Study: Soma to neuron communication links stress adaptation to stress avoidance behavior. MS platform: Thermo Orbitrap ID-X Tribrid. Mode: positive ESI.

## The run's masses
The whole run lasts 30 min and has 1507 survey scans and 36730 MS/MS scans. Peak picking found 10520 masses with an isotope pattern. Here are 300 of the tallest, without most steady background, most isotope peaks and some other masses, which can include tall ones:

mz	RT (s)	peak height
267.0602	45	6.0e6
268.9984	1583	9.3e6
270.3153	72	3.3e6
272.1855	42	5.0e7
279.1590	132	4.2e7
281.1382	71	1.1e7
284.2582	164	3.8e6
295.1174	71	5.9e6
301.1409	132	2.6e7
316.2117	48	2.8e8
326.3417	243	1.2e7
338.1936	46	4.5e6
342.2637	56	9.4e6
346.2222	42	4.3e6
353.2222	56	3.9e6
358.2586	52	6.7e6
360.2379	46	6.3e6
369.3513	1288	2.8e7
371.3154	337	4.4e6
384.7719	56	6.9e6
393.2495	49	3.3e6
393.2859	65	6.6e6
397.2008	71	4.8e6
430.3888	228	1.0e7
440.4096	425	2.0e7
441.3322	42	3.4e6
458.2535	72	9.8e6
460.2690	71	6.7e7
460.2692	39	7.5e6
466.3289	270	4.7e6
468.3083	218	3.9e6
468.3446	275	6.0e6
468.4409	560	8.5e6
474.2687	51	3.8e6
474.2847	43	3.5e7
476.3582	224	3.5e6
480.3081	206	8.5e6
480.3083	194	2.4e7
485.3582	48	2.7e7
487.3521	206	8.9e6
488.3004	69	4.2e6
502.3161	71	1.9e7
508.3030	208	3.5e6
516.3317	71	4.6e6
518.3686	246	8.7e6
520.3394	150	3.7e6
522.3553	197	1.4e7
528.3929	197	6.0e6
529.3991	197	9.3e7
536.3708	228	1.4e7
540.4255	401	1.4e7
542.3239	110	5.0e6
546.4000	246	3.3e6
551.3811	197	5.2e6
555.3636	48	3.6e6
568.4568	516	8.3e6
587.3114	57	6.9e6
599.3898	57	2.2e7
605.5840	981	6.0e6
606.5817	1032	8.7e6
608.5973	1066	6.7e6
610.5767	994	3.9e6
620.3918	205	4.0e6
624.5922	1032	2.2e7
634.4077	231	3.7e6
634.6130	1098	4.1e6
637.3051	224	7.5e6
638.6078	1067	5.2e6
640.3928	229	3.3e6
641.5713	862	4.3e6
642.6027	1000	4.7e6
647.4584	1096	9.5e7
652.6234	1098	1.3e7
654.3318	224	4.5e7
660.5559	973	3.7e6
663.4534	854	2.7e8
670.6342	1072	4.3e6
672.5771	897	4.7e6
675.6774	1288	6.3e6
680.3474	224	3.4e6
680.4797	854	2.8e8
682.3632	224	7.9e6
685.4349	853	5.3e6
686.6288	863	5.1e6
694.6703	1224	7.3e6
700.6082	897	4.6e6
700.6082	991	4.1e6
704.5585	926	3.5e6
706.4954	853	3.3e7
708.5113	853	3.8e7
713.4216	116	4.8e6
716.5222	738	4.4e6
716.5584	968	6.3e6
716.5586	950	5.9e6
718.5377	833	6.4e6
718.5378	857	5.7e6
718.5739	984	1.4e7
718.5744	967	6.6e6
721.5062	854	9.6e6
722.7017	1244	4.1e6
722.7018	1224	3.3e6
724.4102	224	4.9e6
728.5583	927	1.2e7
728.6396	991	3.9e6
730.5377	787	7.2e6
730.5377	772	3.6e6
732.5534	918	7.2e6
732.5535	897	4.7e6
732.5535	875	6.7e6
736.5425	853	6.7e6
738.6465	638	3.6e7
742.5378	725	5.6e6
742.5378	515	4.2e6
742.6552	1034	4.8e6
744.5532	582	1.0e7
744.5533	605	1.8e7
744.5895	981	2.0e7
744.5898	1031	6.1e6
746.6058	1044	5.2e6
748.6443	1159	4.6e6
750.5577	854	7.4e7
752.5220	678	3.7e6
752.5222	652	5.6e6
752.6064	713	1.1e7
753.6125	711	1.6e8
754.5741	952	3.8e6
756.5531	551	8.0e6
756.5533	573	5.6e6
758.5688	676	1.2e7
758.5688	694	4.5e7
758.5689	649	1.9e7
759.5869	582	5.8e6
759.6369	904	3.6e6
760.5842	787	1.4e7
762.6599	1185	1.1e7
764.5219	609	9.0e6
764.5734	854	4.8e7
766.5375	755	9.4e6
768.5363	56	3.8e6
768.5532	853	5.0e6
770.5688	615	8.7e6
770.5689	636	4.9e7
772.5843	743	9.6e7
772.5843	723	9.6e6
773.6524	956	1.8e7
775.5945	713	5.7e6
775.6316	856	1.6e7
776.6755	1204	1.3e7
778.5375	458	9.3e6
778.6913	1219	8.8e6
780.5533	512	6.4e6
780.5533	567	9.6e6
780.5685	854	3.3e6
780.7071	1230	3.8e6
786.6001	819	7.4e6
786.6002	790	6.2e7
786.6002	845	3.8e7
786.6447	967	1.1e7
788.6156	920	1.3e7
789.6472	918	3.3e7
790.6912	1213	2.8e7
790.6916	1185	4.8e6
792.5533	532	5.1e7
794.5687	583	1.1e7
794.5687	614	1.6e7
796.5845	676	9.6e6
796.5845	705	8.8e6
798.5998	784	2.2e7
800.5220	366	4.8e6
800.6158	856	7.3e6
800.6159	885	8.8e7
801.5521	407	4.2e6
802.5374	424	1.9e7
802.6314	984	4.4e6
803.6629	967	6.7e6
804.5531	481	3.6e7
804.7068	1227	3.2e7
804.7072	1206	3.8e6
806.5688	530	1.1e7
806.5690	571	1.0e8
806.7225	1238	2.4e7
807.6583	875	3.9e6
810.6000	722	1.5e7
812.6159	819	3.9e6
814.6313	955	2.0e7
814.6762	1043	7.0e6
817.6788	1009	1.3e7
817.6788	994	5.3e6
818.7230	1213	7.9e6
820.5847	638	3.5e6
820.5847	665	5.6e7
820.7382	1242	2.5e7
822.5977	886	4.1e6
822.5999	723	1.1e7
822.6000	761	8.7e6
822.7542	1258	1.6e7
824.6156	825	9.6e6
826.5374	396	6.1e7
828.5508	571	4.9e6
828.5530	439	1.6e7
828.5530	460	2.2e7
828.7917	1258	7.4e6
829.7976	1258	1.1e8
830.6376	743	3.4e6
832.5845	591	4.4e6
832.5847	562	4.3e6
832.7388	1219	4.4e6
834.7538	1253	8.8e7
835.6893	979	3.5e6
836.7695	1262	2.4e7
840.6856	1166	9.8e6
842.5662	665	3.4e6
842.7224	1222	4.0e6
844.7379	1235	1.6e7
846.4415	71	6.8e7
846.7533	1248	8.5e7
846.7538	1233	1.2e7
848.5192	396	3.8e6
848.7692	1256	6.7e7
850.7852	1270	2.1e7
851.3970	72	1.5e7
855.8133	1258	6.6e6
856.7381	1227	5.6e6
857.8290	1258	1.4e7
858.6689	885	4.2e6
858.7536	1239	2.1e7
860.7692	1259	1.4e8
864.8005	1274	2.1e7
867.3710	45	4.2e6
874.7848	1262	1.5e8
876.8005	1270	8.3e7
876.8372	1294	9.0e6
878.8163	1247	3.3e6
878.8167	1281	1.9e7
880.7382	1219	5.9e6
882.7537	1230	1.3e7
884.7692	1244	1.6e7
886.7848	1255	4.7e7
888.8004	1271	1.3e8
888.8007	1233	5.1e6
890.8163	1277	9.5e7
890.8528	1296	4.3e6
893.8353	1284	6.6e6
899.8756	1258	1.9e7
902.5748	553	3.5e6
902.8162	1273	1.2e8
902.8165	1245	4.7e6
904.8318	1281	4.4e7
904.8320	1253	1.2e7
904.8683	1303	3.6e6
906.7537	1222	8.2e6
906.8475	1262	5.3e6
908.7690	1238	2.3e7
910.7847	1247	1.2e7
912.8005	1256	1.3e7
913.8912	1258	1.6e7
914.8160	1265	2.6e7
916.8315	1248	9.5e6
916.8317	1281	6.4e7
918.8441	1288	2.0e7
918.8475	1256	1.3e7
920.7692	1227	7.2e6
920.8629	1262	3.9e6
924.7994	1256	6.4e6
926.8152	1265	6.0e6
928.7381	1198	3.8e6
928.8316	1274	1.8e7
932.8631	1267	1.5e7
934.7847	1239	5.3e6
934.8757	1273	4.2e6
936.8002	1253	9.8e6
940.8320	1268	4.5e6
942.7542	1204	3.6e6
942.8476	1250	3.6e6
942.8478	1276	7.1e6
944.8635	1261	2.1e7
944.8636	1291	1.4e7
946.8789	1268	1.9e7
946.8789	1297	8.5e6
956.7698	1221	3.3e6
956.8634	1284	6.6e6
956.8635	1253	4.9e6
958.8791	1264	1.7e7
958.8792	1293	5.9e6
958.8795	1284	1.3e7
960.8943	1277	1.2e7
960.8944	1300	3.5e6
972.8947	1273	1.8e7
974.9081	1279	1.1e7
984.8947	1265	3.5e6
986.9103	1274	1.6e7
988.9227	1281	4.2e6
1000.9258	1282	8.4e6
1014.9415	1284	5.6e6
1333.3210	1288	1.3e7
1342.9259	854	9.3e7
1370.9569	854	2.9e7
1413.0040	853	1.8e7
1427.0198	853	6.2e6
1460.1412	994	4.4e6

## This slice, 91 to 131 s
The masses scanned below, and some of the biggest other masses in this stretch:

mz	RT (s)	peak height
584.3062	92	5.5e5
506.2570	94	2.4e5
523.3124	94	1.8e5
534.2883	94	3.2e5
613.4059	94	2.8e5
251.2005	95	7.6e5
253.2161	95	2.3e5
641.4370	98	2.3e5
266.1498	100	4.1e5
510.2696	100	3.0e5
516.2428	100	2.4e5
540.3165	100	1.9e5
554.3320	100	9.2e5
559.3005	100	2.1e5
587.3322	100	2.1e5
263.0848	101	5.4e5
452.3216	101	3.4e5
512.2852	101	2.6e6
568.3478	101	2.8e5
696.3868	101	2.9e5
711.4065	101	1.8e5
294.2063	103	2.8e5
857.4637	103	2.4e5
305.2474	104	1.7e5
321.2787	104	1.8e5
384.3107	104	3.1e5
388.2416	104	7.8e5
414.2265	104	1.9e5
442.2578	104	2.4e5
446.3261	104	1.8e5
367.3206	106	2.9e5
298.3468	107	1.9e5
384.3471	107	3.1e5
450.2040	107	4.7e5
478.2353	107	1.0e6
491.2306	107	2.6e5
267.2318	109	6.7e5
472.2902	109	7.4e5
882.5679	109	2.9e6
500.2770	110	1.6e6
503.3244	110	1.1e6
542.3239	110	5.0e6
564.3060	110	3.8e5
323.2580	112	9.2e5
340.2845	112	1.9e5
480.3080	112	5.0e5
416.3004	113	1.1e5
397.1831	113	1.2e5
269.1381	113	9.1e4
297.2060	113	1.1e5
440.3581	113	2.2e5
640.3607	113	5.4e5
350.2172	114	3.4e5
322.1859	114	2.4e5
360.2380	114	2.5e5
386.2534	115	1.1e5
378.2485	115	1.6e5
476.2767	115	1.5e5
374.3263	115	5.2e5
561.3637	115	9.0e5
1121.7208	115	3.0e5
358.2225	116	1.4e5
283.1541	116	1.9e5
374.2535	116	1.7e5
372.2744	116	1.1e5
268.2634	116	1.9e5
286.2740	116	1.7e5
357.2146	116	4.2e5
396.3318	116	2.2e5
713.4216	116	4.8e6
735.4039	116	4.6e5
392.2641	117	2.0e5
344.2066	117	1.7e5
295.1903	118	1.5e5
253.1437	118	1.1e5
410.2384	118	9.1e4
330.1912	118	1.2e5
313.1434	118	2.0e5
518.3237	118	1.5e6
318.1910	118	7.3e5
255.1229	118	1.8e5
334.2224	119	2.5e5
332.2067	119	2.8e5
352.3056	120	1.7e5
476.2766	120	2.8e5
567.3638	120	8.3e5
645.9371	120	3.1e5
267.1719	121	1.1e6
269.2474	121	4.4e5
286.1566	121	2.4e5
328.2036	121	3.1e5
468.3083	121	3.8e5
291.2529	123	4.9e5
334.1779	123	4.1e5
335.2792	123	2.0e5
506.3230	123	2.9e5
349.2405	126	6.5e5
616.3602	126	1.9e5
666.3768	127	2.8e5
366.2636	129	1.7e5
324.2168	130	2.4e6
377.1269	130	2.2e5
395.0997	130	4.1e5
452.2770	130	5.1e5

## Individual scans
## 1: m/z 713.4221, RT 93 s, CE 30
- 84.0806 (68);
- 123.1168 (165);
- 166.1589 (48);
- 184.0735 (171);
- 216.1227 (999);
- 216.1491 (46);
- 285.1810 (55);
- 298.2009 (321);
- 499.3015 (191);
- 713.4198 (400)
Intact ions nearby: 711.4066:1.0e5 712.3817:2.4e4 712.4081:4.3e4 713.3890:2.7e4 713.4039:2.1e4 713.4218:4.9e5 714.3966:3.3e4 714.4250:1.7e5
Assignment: Fragments with one fitting formula: 123.1168 C9H15+, 84.0806 C5H10N+. Formula: undetermined. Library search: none.

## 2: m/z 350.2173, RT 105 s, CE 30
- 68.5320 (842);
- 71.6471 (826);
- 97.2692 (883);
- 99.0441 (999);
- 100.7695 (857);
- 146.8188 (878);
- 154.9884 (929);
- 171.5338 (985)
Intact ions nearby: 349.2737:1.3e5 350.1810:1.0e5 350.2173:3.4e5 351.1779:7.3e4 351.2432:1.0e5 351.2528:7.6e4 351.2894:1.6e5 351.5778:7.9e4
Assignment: The ion is C16H32NO7+. A better scan would help confirm this. Some main peaks are unassigned, so the spectrum may be mixed.

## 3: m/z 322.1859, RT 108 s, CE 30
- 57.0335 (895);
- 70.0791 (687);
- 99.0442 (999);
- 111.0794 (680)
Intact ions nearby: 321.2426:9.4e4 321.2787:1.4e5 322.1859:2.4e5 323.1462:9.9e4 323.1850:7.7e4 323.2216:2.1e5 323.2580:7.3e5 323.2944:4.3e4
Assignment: Best ion formula, uncertain: C14H28NO7+. (p = 0.55).
Annotated peaks: 57.0335: C3H5O+ | 99.0442: C5H7O2+ | 111.0794: C7H11O+
Ranked candidates for C14H24O7 [M+NH4]+: OCC(COCC1CO1)(COCC1CO1)COCC1CO1 18% | something else 82%

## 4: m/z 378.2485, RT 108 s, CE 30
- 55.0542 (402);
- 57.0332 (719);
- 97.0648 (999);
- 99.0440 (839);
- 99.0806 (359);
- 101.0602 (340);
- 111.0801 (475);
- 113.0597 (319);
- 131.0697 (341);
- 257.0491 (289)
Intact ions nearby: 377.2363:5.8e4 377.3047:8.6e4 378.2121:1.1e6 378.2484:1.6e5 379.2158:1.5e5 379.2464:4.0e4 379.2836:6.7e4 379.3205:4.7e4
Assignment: The ion is C18H36NO7+. (p = 0.97).
Annotated peaks: 55.0542: C4H7+ | 57.0332: C3H5O+ | 97.0648: C6H9O+ | 99.0440: C5H7O2+ | 99.0806: C6H11O+ | 101.0602: C5H9O2+ | 111.0801: C7H11O+ | 113.0597: C6H9O2+ | 131.0697: C6H11O3+

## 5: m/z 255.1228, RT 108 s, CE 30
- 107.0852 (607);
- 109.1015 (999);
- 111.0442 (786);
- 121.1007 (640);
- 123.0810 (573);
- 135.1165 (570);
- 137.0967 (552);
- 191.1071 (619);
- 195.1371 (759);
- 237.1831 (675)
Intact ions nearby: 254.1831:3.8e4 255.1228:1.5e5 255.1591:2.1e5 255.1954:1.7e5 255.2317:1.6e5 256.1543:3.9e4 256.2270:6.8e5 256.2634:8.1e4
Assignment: Best ion formula, uncertain: C13H19O5+. A better scan would help confirm this. (p = 0.83) The spectrum may be mixed.
Annotated peaks: 107.0852: C8H11+ loss of C5H8O5 | 109.1015: C8H13+ loss of C5H6O5 | 111.0442: C6H7O2+ loss of C7H12O3 | 121.1007: C9H13+ loss of C4H6O5 | 123.0810: C8H11O+ loss of C5H8O4 | 135.1165: C10H15+ loss of C3H4O5 | 137.0967: C9H13O+ loss of C4H6O4 | 191.1071: C12H15O2+ loss of CH2O2 + H2O

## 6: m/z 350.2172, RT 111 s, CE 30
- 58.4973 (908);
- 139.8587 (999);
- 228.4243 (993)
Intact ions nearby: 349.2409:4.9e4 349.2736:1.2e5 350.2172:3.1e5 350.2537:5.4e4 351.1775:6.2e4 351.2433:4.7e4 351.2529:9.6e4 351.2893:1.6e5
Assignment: The ion is C16H32NO7+. A better scan would help confirm this. Some main peaks are unassigned, so the spectrum may be mixed.

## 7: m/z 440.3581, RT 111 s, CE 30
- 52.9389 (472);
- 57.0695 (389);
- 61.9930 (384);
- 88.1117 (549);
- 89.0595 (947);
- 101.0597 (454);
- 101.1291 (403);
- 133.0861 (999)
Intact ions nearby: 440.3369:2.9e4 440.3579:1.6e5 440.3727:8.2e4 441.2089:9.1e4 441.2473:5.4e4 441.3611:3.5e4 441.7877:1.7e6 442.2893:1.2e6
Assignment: The ion is C22H50NO7+. (p = 0.97) Likely class: Organooxygen compounds. A better scan would help confirm this. The spectrum may be mixed.
Annotated peaks: 57.0695: C4H9+ | 89.0595: C4H9O2+ | 101.0597: C5H9O2+ | 133.0861: C6H13O3+

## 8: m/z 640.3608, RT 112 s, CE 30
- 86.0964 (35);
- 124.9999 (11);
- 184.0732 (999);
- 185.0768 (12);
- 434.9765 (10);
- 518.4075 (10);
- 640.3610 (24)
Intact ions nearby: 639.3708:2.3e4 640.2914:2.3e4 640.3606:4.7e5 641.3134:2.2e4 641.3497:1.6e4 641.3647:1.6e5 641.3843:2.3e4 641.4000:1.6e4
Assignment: Best ion formula, uncertain: C33H55NO9P+.
Annotated peaks: 184.0732: C5H15NO4P+ | 640.3610: C33H55NO9P+ (precursor)

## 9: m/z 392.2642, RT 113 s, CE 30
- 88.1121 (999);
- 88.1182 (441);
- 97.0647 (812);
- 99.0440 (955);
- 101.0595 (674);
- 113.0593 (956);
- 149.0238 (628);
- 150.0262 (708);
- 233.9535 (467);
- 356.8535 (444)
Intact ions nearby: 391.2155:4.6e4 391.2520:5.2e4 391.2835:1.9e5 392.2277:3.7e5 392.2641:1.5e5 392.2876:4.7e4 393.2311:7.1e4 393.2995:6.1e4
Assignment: Best ion formula, uncertain: C19H38NO7+. (p = 0.51) The spectrum may be mixed.
Annotated peaks: 88.1121: C5H14N+ | 97.0647: C6H9O+ | 99.0440: C5H7O2+ | 101.0595: C5H9O2+ | 113.0593: C6H9O2+ | 149.0238: C8H5O3+

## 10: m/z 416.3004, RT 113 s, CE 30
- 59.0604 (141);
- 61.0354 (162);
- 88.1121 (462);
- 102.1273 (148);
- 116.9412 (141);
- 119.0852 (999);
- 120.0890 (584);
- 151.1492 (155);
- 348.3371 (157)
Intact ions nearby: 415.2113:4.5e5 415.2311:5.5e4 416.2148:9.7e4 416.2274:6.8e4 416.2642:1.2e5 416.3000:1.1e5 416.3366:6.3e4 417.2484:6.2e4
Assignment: Fragments with one fitting formula: 119.0852 C9H11+, 102.1273 C6H16N+, 88.1121 C5H14N+, 59.0604 C2H7N2+. Formula: undetermined. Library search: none. The spectrum may be mixed.

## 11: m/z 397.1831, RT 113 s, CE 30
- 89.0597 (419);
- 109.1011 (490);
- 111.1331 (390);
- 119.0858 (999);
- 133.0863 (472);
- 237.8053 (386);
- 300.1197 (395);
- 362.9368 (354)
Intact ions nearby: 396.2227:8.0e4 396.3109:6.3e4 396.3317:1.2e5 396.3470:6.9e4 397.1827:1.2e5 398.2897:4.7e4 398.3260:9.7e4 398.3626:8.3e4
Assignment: Best ion formula, uncertain: C18H30NaO8+. Another ion of the same compound would help confirm this. (p = 0.79) The spectrum may be mixed.
Annotated peaks: 89.0597: C4H9O2+ | 109.1011: C8H13+ | 119.0858: C9H11+ | 133.0863: C6H13O3+ | 300.1197: C14H20O7+•

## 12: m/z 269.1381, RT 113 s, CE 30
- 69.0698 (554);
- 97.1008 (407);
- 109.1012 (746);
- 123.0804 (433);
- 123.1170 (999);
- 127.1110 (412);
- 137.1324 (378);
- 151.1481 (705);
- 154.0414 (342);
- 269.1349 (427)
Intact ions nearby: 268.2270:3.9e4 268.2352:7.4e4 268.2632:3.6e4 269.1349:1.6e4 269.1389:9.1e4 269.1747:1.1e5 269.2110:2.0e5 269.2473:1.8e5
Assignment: Best ion formula, uncertain: C14H21O5+. Another ion of the same compound would help confirm this. (p = 0.79) The spectrum may be mixed.
Annotated peaks: 69.0698: C5H9+ | 97.1008: C7H13+ loss of C7H8O5 | 109.1012: C8H13+ loss of C6H8O5 | 123.0804: C8H11O+ loss of C6H10O4 | 123.1170: C9H15+ loss of C5H6O5 | 127.1110: C8H15O+ loss of C6H6O4 | 137.1324: C10H17+ loss of C4H4O5 | 151.1481: C11H19+ loss of C3H2O5 | 154.0414: C11H6O+• | 269.1349: C14H21O5+ (precursor)

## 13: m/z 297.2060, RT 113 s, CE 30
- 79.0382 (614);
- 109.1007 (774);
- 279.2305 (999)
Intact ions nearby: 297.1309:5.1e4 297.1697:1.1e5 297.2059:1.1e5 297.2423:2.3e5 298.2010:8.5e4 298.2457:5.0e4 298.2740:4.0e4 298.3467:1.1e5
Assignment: Best ion formula, uncertain: C17H29O4+. A better scan would help confirm this. (p = 0.89) The spectrum may be mixed.
Annotated peaks: 79.0382: C2H7O3+ | 109.1007: C8H13+ loss of C9H16O4

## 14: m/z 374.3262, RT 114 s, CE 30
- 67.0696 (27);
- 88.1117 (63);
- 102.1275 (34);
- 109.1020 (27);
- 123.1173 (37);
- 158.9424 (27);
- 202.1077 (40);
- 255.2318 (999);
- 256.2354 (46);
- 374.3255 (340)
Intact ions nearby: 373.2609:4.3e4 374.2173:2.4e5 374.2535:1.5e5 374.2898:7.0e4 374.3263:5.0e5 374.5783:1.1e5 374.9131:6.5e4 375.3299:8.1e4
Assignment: [M]+ of C21H44NO4; a weak lead is bis(2-hydroxyethyl)-methyl-(2-tetradecanoyloxyethyl)azanium, CCCCCCCCCCCCCC(=O)OCC[N+](C)(CCO)CCO or something close to it. (p = 0.58) The spectrum may be mixed.
Annotated peaks: 88.1117: C5H14N+ | 255.2318: C16H31O2+ loss of C5H13NO2 | 374.3255: C21H44NO4+ (precursor)

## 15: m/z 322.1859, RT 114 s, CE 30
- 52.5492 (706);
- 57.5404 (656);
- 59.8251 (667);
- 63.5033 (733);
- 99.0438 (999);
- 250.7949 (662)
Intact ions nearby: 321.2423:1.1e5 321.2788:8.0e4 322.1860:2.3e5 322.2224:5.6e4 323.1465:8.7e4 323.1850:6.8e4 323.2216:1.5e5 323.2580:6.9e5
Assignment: Best ion formula, uncertain: C14H28NO7+. Another ion of the same compound would help confirm this. Some main peaks are unassigned, so the spectrum may be mixed.

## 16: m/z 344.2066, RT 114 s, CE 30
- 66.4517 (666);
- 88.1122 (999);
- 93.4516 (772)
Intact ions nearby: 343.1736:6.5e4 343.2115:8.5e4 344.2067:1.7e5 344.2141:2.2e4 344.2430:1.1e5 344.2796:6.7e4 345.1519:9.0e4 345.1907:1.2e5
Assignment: Best ion formula, uncertain: C17H30NO6+. Another ion of the same compound would help confirm this. Some main peaks are unassigned, so the spectrum may be mixed. The spectrum may be mixed.

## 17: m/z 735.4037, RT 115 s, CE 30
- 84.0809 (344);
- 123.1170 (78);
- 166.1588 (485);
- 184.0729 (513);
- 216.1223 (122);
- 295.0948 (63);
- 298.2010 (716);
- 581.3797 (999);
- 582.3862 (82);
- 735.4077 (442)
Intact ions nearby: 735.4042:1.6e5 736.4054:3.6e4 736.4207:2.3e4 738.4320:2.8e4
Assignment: Fragments with one fitting formula: 166.1588 C11H20N+, 123.1170 C9H15+, 84.0809 C5H10N+. Possible markers: 84.0809 (lysine or pipecolate immonium). Formula: undetermined. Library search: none.

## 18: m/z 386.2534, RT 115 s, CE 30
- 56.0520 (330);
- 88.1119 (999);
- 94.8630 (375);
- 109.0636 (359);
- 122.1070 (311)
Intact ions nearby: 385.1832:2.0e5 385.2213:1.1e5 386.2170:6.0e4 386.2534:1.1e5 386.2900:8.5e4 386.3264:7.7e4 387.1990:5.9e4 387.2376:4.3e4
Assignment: Best ion formula, uncertain: C20H36NO6+. A better scan would help confirm this. (p = 0.71) The spectrum may be mixed.
Annotated peaks: 88.1119: C5H14N+ | 109.0636: C7H9O+

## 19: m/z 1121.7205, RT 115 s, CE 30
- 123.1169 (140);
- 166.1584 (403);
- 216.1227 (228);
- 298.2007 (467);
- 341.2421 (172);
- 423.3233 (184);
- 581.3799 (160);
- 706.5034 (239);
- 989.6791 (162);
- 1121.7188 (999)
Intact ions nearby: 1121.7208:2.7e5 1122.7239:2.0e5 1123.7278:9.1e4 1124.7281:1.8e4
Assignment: Precursor loses C5H8O4 to 989.6791. Fragments with one fitting formula: 166.1584 C11H20N+, 123.1169 C9H15+. Formula: undetermined. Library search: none.

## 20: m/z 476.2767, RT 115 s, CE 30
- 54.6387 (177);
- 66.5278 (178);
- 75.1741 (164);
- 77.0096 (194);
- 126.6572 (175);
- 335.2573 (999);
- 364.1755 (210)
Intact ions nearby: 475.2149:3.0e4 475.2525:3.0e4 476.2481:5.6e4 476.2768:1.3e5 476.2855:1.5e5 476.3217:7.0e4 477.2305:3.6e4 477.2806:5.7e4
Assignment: Best ion formula, uncertain: C23H43NO7P+. The spectrum may be mixed.

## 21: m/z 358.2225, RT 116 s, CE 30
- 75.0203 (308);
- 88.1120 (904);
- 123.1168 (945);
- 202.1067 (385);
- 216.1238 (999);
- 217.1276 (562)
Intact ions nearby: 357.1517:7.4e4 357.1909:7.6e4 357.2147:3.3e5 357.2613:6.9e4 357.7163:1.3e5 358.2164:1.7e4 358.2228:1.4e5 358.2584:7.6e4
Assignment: Best ion formula, uncertain: C18H32NO6+. A better scan would help confirm this. (p = 0.88) The spectrum may be mixed.
Annotated peaks: 88.1120: C5H14N+ | 123.1168: C9H15+ | 202.1067: C9H16NO4+ loss of C9H16O2

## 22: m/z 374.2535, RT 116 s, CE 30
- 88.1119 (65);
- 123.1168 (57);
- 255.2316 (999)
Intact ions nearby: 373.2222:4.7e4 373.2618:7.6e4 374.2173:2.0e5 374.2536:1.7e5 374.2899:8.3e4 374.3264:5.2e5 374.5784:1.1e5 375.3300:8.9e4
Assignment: Best ion formula, uncertain: C19H36NO6+. (p = 0.60) The spectrum may be mixed.
Annotated peaks: 88.1119: C5H14N+ | 123.1168: C9H15+ | 255.2316: C16H31O2+ loss of C3H5NO4

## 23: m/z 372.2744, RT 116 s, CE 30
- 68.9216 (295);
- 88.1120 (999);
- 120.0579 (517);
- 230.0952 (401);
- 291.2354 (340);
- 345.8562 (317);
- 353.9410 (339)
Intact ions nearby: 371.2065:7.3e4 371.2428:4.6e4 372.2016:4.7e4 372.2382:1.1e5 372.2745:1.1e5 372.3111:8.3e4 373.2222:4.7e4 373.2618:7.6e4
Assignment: Best ion formula, uncertain: C20H38NO5+. Another ion of the same compound would help confirm this. Some main peaks are unassigned, so the spectrum may be mixed. The spectrum may be mixed.

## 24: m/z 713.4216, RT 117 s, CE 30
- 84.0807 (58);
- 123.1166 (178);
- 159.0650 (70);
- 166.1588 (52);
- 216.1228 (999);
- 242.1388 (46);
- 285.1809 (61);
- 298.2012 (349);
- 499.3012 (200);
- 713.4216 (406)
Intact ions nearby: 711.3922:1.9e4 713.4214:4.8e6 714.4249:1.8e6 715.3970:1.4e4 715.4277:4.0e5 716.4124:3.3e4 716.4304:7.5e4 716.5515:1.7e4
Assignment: Best ion formula, uncertain: C36H61N2O12+. (p = 0.67).
Annotated peaks: 84.0807: C5H10N+ | 123.1166: C9H15+ | 159.0650: C7H11O4+ | 166.1588: C11H20N+ | 216.1228: C10H18NO4+ | 242.1388: C12H20NO4+ | 285.1809: C14H25N2O4+ | 298.2012: C16H28NO4+ | 499.3012: C25H43N2O8+ | 713.4216: C36H61N2O12+ (precursor)

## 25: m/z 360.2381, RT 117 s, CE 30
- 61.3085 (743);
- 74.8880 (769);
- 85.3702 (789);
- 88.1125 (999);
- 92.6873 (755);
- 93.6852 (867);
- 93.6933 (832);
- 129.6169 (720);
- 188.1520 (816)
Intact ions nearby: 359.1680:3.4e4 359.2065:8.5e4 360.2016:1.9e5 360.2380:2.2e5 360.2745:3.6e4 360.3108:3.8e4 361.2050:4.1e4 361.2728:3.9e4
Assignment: Best ion formula, uncertain: C18H34NO6+. A better scan would help confirm this. Some main peaks are unassigned, so the spectrum may be mixed. The spectrum may be mixed.

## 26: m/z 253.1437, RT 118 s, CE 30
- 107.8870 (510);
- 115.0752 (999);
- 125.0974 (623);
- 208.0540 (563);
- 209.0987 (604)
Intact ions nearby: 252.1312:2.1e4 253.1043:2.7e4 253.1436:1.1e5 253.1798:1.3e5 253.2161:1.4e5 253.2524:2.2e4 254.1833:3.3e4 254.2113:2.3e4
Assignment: Best ion formula, uncertain: C14H21O4+. A better scan would help confirm this. Some main peaks are unassigned, so the spectrum may be mixed. The spectrum may be mixed.

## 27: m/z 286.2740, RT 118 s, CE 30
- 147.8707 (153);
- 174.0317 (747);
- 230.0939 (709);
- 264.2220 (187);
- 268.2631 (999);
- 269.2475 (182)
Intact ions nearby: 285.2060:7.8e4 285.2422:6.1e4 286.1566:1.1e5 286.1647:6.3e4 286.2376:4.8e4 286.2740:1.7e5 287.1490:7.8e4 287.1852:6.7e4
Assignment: C17H36NO2+; most likely C17H35NO2 as [M+H]+. No structure assigned. Some main peaks are unassigned, so the spectrum may be mixed. The spectrum may be mixed.

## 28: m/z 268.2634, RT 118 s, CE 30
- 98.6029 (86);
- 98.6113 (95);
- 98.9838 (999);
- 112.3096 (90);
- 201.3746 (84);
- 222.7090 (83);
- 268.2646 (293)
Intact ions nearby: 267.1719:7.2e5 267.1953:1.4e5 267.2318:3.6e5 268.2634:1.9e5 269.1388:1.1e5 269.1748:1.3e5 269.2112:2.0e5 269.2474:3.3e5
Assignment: Best ion formula, uncertain: C17H34NO+. A better scan would help confirm this. Some main peaks are unassigned, so the spectrum may be mixed. The spectrum may be mixed.

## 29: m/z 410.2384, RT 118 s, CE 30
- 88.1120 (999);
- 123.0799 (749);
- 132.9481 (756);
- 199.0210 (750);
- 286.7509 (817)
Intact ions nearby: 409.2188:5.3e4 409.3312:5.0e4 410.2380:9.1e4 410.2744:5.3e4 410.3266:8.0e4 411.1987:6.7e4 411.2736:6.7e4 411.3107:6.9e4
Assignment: Best ion formula, uncertain: C18H36NO9+. Another ion of the same compound would help confirm this. Some main peaks are unassigned, so the spectrum may be mixed. The spectrum may be mixed.

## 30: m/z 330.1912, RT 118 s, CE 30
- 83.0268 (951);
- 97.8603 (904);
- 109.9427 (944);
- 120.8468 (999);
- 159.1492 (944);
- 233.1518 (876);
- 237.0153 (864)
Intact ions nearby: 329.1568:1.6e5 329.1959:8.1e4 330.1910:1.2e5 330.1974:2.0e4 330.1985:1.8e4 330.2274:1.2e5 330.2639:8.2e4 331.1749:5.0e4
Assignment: Best ion formula, uncertain: C16H28NO6+. A better scan would help confirm this. Some main peaks are unassigned, so the spectrum may be mixed. The spectrum may be mixed.

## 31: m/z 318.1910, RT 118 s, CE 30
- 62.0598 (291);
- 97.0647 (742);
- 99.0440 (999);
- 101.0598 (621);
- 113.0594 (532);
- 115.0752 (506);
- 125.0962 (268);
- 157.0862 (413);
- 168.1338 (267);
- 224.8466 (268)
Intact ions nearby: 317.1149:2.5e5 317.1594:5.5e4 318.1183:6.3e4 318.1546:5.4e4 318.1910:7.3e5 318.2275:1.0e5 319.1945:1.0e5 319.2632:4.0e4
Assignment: Best ion formula, uncertain: C15H28NO6+. (p = 0.87).
Annotated peaks: 97.0647: C6H9O+ | 99.0440: C5H7O2+ | 101.0598: C5H9O2+ | 113.0594: C6H9O2+ | 115.0752: C6H11O2+ | 125.0962: C8H13O+ loss of C7H15NO5 | 157.0862: C8H13O3+ loss of C7H15NO3

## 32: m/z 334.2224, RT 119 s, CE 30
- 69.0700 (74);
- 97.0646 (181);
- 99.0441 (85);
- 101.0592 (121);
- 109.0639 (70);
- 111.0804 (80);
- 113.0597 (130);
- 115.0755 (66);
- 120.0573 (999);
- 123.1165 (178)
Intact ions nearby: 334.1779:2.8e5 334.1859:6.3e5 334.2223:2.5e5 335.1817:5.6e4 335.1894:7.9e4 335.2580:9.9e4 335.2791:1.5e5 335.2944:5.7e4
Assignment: C16H32NO6+; most likely C16H28O6 as [M+NH4]+. No structure assigned. (p = 0.73) The spectrum may be mixed.
Annotated peaks: 69.0700: C5H9+ | 97.0646: C6H9O+ | 99.0441: C5H7O2+ | 101.0592: C5H9O2+ | 109.0639: C7H9O+ | 111.0804: C7H11O+ | 113.0597: C6H9O2+ | 115.0755: C6H11O2+ | 120.0573: C8H8O+• | 123.1165: C9H15+

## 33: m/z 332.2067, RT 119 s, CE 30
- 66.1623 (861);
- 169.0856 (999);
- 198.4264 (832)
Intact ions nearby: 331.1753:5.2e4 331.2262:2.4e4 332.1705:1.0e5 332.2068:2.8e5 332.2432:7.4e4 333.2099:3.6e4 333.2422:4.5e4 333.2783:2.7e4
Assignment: Best ion formula, uncertain: C16H30NO6+. A better scan would help confirm this.

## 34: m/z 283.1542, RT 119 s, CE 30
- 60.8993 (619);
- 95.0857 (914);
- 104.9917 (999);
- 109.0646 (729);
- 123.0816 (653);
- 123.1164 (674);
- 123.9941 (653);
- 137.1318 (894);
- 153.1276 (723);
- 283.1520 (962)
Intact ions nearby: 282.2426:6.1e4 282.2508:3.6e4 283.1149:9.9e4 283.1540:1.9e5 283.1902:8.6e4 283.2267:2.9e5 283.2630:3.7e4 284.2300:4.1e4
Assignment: Best ion formula, uncertain: C15H23O5+. A better scan would help confirm this. (p = 0.82) The spectrum may be mixed.
Annotated peaks: 95.0857: C7H11+ loss of C8H12O5 | 109.0646: C7H9O+ loss of C8H14O4 | 123.1164: C9H15+ loss of C6H8O5 | 137.1318: C10H17+ loss of C5H6O5 | 153.1276: C10H17O+ loss of C5H6O4 | 283.1520: C15H23O5+ (precursor)

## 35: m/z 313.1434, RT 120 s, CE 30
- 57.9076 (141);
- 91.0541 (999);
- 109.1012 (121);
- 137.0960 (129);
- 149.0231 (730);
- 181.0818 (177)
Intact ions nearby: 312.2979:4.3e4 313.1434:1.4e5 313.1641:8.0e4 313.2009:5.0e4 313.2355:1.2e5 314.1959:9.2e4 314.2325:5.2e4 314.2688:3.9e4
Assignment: Benzyl butyl phthalate, CCCCOC(=O)c1ccccc1C(=O)OCc1ccccc1 or a close isomer (C19H20O4, [M+H]+). (p = 0.91). Likely class: Benzene and substituted derivatives.
Annotated peaks: 91.0541: C7H7+ | 109.1012: C8H13+ | 137.0960: C9H13O+ loss of C10H8O3 | 149.0231: C8H5O3+ loss of C11H16O

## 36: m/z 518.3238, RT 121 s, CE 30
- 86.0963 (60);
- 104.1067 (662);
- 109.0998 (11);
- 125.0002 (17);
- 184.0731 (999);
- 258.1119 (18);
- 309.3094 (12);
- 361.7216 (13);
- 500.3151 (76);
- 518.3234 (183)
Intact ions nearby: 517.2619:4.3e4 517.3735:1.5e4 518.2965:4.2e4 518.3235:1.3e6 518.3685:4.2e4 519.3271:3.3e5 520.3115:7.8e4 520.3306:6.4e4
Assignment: Fragments are those of a lysophosphatidylcholine. Mass fits LPC 18:3, C26H48NO7P, as [M+H]+.
Annotated peaks: 86.0963: C5H12N+ | 104.1067: C5H14NO+ | 184.0731: C5H15NO4P+ | 518.3234: C26H49NO7P+ (precursor)

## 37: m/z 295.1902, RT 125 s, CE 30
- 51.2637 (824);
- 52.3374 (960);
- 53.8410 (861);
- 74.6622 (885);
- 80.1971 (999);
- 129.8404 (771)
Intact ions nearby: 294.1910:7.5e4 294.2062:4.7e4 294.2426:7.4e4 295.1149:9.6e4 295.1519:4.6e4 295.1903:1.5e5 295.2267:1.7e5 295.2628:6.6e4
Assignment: The ion is C17H27O4+. A better scan would help confirm this. Some main peaks are unassigned, so the spectrum may be mixed. The spectrum may be mixed.

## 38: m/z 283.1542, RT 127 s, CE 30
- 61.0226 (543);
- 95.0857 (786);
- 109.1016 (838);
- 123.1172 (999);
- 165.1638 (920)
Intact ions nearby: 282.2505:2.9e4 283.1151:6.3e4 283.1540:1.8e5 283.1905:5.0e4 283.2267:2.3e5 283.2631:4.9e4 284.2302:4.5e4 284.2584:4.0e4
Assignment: The ion is C15H23O5+. A better scan would help confirm this. (p = 0.93) The spectrum may be mixed.
Annotated peaks: 95.0857: C7H11+ loss of C8H12O5 | 109.1016: C8H13+ loss of C7H10O5 | 123.1172: C9H15+ loss of C6H8O5 | 165.1638: C12H21+ loss of C3H2O5

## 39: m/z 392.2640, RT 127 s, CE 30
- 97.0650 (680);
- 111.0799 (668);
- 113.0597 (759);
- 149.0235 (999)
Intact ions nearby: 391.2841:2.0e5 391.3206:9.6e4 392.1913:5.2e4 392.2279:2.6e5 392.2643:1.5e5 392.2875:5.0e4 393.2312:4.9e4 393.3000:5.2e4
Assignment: Best ion formula, uncertain: C19H38NO7+. A better scan would help confirm this. (p = 0.83) The spectrum may be mixed.
Annotated peaks: 97.0650: C6H9O+ | 111.0799: C7H11O+ | 113.0597: C6H9O2+ | 149.0235: C8H5O3+

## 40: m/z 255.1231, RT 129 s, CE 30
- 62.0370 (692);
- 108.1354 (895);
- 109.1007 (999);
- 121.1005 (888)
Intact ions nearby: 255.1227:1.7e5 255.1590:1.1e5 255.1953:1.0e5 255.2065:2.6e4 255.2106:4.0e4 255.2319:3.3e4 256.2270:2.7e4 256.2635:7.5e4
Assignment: Best ion formula, uncertain: C13H19O5+. A better scan would help confirm this. (p = 0.80) The spectrum may be mixed.
Annotated peaks: 109.1007: C8H13+ loss of C5H6O5 | 121.1005: C9H13+ loss of C4H6O5

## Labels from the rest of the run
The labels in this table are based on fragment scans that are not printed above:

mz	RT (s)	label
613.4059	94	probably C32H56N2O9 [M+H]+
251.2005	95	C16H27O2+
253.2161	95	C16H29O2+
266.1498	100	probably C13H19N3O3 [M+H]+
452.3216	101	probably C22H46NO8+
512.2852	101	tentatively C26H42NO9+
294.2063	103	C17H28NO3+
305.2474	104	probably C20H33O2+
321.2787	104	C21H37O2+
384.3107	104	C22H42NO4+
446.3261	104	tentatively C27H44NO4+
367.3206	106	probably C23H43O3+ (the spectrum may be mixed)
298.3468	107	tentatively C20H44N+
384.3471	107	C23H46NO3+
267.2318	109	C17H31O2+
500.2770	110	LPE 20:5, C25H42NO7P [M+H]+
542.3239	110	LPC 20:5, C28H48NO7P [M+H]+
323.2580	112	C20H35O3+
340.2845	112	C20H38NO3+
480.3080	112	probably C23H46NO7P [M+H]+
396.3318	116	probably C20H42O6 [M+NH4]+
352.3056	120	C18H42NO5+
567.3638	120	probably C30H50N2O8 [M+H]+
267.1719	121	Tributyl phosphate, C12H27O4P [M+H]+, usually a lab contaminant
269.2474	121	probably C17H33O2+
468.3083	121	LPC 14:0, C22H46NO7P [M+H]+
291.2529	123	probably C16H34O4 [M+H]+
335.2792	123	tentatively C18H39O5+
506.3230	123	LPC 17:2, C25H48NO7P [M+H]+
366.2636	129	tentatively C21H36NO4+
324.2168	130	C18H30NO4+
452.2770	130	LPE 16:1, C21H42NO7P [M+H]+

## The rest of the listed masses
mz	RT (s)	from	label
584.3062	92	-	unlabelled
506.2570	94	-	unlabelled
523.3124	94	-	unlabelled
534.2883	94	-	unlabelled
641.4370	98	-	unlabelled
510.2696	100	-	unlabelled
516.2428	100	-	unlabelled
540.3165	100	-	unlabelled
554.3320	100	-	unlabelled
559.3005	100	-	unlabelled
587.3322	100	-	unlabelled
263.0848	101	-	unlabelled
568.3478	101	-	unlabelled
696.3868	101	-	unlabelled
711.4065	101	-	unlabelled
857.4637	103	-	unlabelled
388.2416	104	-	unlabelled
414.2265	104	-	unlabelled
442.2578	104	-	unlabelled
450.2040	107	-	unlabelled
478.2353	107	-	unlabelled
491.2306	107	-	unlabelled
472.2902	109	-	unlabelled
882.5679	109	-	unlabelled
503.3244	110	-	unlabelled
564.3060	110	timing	probably [M+Na]+ of the molecule that gives 542.3239 (LPC 20:5)
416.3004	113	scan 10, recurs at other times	unlabelled (perhaps background, or a peak's tail)
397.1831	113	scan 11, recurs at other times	tentatively C18H30NaO8+ (the spectrum may be mixed) (perhaps background, or a peak's tail)
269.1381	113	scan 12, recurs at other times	tentatively C14H21O5+ (the spectrum may be mixed) (perhaps background, or a peak's tail)
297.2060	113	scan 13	tentatively C17H29O4+ (the spectrum may be mixed)
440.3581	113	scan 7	probably C22H50NO7+ (the spectrum may be mixed)
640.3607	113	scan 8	tentatively C33H55NO9P+
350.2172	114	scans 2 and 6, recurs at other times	probably C16H32NO7+ (the spectrum may be mixed) (perhaps background, or a peak's tail)
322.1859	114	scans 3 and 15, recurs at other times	tentatively C14H28NO7+ (perhaps background, or a peak's tail)
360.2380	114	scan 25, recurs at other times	tentatively C18H34NO6+ (the spectrum may be mixed) (perhaps background, or a peak's tail)
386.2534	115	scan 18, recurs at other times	tentatively C20H36NO6+ (the spectrum may be mixed) (perhaps background, or a peak's tail)
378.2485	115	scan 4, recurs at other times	C18H36NO7+ (perhaps background, or a peak's tail)
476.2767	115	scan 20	tentatively C23H43NO7P+ (the spectrum may be mixed)
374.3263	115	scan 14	tentatively bis(2-hydroxyethyl)-methyl-(2-tetradecanoyloxyethyl)azanium or an isomer, C21H44NO4 [M]+ (the spectrum may be mixed), usually a lab contaminant
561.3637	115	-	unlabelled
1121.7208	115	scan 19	unlabelled
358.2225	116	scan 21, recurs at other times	tentatively C18H32NO6+ (the spectrum may be mixed) (perhaps background, or a peak's tail)
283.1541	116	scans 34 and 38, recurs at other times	tentatively C15H23O5+ (the spectrum may be mixed) (perhaps background, or a peak's tail)
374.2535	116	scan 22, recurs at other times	tentatively C19H36NO6+ (the spectrum may be mixed) (perhaps background, or a peak's tail)
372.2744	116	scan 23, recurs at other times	tentatively C20H38NO5+ (the spectrum may be mixed) (perhaps background, or a peak's tail)
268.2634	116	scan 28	tentatively C17H34NO+ (the spectrum may be mixed)
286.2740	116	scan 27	probably C17H35NO2 [M+H]+ (the spectrum may be mixed)
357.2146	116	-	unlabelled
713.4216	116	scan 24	tentatively C36H61N2O12+
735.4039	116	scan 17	unlabelled
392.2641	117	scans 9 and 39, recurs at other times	tentatively C19H38NO7+ (the spectrum may be mixed) (perhaps background, or a peak's tail)
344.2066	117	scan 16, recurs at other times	tentatively C17H30NO6+ (the spectrum may be mixed) (perhaps background, or a peak's tail)
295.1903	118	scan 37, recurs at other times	probably C17H27O4+ (the spectrum may be mixed) (perhaps background, or a peak's tail)
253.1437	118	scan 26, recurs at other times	tentatively C14H21O4+ (the spectrum may be mixed) (perhaps background, or a peak's tail)
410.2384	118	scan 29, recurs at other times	tentatively C18H36NO9+ (the spectrum may be mixed) (perhaps background, or a peak's tail)
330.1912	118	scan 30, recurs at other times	tentatively C16H28NO6+ (the spectrum may be mixed) (perhaps background, or a peak's tail)
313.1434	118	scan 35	Benzyl butyl phthalate or an isomer, C19H20O4 [M+H]+, usually a lab contaminant
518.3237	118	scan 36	LPC 18:3, C26H48NO7P [M+H]+
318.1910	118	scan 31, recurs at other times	tentatively C15H28NO6+ (perhaps background, or a peak's tail)
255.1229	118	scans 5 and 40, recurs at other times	tentatively C13H19O5+ (the spectrum may be mixed) (perhaps background, or a peak's tail)
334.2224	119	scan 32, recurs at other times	probably C16H28O6 [M+NH4]+ (the spectrum may be mixed) (perhaps background, or a peak's tail)
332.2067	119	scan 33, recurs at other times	tentatively C16H30NO6+ (perhaps background, or a peak's tail)
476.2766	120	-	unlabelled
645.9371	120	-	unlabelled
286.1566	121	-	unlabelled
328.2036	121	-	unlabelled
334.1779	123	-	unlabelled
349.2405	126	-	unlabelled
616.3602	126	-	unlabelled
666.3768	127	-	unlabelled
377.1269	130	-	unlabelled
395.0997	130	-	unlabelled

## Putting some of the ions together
- At 110 s, 2 masses probably come from one molecule, LPC 20:5 (C28H48NO7P): 542.3239 [M+H]+ and 564.3060 [M+Na]+.